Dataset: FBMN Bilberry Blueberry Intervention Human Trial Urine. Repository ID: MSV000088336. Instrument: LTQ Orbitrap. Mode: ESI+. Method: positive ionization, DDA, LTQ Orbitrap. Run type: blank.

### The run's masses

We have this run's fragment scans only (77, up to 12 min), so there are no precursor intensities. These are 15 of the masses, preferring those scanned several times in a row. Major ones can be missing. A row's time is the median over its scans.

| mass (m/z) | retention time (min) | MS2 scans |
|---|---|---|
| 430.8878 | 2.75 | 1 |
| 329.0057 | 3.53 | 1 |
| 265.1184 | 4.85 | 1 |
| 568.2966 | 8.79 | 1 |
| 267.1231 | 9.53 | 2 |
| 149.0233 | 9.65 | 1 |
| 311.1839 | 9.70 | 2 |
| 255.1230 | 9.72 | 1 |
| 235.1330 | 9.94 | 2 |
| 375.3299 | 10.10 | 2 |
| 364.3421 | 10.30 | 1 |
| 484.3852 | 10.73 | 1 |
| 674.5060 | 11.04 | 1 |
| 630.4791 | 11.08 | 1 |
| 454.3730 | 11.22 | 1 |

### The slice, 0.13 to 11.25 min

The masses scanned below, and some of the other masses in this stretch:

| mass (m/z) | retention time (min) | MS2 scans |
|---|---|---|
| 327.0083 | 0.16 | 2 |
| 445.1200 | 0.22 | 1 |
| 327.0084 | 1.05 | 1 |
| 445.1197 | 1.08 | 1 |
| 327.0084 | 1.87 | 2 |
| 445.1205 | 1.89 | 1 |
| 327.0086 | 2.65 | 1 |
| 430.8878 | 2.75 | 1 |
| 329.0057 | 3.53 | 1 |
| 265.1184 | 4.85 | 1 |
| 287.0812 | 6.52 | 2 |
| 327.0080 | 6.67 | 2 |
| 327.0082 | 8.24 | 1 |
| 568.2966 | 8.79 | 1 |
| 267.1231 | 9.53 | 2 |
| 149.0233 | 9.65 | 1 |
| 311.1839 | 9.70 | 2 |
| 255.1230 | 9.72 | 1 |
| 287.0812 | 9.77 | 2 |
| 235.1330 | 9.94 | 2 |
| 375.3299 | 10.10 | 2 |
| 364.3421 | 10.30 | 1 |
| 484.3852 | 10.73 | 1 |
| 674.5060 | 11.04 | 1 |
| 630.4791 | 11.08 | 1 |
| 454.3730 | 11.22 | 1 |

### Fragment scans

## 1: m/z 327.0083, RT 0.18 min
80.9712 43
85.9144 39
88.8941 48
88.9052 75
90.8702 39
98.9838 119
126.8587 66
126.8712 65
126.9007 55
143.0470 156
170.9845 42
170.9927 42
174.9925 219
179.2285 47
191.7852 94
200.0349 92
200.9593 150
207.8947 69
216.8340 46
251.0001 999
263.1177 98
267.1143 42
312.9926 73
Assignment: Composition C9H19Cl3O4P+; not identified further.

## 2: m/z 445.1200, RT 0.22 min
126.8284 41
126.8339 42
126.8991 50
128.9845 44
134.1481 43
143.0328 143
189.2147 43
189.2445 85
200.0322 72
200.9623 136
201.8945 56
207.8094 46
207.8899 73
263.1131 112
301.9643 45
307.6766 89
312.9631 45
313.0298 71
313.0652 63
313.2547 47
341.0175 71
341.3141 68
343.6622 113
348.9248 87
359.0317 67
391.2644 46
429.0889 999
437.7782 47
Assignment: Reads as siloxane background ion. A better scan would help confirm this.

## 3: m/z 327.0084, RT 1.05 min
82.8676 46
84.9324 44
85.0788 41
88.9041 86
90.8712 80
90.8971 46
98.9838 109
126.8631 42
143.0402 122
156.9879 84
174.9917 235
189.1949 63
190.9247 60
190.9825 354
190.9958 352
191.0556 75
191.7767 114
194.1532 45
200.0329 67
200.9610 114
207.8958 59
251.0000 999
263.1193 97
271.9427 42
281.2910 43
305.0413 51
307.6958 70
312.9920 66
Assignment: Composition C9H19Cl3O4P+; not identified further.

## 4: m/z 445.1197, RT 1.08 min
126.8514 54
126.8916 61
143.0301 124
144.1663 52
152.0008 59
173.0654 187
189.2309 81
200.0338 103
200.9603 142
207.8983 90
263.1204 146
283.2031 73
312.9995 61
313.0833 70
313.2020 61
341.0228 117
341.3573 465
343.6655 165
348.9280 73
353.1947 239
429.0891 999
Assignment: Reads as siloxane background ion. A better scan would help confirm this.

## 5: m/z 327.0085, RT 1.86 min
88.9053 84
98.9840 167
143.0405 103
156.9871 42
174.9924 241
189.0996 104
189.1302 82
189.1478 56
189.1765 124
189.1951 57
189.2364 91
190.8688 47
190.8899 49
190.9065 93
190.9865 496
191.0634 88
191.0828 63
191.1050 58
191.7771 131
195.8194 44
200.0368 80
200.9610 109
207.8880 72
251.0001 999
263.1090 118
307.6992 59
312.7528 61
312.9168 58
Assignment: Ion formula probably C9H19Cl3O4P+.

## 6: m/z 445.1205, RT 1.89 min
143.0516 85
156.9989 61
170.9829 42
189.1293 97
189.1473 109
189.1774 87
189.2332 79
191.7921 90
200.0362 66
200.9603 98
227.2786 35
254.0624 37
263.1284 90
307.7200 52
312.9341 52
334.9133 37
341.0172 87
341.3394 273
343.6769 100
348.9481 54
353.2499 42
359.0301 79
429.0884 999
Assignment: Reads as siloxane background ion. A better scan would help confirm this.

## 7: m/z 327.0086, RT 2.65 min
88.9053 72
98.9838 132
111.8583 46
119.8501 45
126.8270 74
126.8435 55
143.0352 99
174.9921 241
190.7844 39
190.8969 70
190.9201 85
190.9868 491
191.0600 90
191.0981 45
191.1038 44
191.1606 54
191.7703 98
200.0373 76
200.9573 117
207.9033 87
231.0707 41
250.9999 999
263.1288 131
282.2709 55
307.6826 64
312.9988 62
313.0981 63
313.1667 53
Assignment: Ion formula probably C9H19Cl3O4P+.

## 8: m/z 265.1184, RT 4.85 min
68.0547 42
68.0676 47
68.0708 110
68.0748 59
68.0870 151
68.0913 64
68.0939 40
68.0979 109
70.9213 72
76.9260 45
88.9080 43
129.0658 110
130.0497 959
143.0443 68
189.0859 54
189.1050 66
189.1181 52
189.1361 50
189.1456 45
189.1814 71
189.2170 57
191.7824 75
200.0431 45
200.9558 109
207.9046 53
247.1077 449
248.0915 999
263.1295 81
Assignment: Likely formula C13H16N2O4 ([M+H]+, ion C13H17N2O4+). A better scan would help confirm this.
Peak formulas, by exact mass:
- 129.0658 = C5H9N2O2+
- 130.0497 = C5H8NO3+
- 189.0859 = C7H13N2O4+ (C6H4 lost)
- 247.1077 = C13H15N2O3+ (H2O lost)
- 248.0915 = C13H14NO4+ (NH3 lost)

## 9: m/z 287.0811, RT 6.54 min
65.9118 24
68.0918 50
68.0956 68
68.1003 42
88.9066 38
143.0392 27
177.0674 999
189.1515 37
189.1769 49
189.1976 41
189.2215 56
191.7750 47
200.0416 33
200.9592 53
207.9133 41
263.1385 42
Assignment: Ion formula probably C9H21O6P2+. A better scan would help confirm this.
Peak formulas, by exact mass:
- 177.0674 = C7H14O3P+
Ranked candidates for C9H20O6P2 [M+H]+:
- CCC1(COP(C)(=O)OC)COP(C)(=O)OC1 0.30
- other 0.70

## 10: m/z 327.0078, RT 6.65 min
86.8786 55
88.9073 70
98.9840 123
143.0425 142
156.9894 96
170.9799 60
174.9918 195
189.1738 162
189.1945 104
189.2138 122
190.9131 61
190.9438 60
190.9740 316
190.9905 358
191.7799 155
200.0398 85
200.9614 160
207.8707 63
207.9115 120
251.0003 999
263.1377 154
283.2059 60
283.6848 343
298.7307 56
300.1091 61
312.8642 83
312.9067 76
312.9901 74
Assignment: Likely formula C9H18Cl3O4P ([M+H]+, ion C9H19Cl3O4P+). Some main peaks are unassigned, so the spectrum may be mixed.

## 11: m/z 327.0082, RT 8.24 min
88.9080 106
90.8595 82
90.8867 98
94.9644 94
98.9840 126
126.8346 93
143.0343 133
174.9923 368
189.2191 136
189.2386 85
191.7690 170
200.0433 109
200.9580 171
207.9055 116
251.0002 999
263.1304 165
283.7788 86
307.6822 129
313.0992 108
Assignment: Composition C9H19Cl3O4P+; not identified further.

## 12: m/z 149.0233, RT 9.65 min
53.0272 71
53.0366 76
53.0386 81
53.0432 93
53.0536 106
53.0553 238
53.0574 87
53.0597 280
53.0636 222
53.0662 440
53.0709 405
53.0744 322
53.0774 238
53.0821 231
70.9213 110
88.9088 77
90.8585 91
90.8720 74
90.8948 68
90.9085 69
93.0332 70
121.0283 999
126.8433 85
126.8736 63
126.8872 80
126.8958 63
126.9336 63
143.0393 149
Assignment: Ion formula probably C8H5O3+. Some main peaks are unassigned, so the spectrum may be mixed.

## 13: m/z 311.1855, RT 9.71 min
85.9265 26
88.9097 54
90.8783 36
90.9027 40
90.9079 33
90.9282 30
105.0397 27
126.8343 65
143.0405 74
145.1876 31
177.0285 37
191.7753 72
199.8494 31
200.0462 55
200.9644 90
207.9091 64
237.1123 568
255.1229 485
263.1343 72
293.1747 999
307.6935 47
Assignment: Likely formula C17H26O5 ([M+H]+, ion C17H27O5+). A better scan would help confirm this.
Peak formulas, by exact mass:
- 237.1123 = C13H17O4+ (C4H10O lost)
- 255.1229 = C13H19O5+ (C4H8 lost)
- 293.1747 = C17H25O4+ (H2O lost)

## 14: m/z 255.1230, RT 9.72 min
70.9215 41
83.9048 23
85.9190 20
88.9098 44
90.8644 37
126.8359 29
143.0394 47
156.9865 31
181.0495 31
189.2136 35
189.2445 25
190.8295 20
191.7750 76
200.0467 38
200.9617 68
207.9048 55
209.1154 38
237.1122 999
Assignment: Ion formula probably C13H19O5+. May be an in-source fragment.
Peak formulas, by exact mass:
- 237.1122 = C13H17O4+ (H2O lost)

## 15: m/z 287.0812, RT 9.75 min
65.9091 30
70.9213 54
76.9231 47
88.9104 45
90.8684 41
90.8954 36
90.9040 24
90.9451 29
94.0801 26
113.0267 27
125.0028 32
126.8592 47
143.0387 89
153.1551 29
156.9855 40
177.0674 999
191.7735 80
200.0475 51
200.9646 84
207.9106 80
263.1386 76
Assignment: Ion formula probably C9H21O6P2+. A better scan would help confirm this.
Peak formulas, by exact mass:
- 177.0674 = C7H14O3P+
Ranked candidates for C9H20O6P2 [M+H]+:
- CCC1(COP(C)(=O)OC)COP(C)(=O)OC1 0.24
- other 0.76

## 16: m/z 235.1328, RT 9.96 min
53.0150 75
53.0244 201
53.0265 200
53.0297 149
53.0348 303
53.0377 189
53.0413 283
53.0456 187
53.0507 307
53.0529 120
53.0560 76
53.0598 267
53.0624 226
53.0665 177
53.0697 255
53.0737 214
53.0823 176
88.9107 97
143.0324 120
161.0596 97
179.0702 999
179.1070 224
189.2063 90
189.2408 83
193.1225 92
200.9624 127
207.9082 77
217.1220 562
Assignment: Likely formula C14H18O3 ([M+H]+, ion C14H19O3+). Some main peaks are unassigned, so the spectrum may be mixed.

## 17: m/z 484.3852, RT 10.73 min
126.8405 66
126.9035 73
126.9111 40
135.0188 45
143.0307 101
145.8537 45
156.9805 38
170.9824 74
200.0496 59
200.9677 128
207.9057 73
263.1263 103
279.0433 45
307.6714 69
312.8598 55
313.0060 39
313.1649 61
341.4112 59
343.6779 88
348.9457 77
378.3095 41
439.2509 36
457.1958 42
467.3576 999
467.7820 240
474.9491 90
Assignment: Precursor loses NH3 to 467.3576. Formula: undetermined. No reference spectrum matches.

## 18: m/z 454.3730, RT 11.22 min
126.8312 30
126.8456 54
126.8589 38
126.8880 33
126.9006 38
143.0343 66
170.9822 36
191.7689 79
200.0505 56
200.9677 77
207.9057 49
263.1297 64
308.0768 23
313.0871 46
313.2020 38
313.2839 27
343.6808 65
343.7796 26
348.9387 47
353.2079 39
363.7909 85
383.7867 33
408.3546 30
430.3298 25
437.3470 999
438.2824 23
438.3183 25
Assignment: Precursor loses NH3 to 437.3470. Formula: undetermined. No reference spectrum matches.

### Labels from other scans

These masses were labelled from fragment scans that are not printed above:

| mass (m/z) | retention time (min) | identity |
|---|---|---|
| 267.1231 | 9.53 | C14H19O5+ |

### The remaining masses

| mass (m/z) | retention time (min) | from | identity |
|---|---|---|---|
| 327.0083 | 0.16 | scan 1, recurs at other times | probably C9H19Cl3O4P+ (perhaps background, or a peak's tail) |
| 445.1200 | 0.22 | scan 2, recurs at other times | probably a siloxane background ion (perhaps background, or a peak's tail) |
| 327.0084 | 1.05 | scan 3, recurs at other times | probably C9H19Cl3O4P+ (perhaps background, or a peak's tail) |
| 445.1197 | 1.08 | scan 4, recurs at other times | probably a siloxane background ion (perhaps background, or a peak's tail) |
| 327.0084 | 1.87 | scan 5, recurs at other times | tentatively C9H19Cl3O4P+ (perhaps background, or a peak's tail) |
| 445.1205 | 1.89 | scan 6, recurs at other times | probably a siloxane background ion (perhaps background, or a peak's tail) |
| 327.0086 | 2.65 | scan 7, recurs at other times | tentatively C9H19Cl3O4P+ (perhaps background, or a peak's tail) |
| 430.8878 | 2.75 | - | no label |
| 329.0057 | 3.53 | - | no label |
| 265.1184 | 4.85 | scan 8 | probably C13H16N2O4 [M+H]+ |
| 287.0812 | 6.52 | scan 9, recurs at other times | tentatively C9H21O6P2+ (perhaps background, or a peak's tail) |
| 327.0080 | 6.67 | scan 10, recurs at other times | probably C9H18Cl3O4P [M+H]+ (the spectrum may be mixed) (perhaps background, or a peak's tail) |
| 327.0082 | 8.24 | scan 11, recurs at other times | probably C9H19Cl3O4P+ (perhaps background, or a peak's tail) |
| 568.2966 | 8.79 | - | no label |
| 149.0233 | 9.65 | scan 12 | tentatively C8H5O3+ (the spectrum may be mixed) |
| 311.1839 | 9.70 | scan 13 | probably C17H26O5 [M+H]+ |
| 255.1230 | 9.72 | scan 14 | tentatively C13H19O5+ |
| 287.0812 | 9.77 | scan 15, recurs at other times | tentatively C9H21O6P2+ (perhaps background, or a peak's tail) |
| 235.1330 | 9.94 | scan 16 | probably C14H18O3 [M+H]+ (the spectrum may be mixed) |
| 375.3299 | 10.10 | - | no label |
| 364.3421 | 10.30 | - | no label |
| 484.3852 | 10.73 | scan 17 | no label |
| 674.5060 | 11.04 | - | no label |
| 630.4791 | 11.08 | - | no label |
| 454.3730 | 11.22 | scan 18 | no label |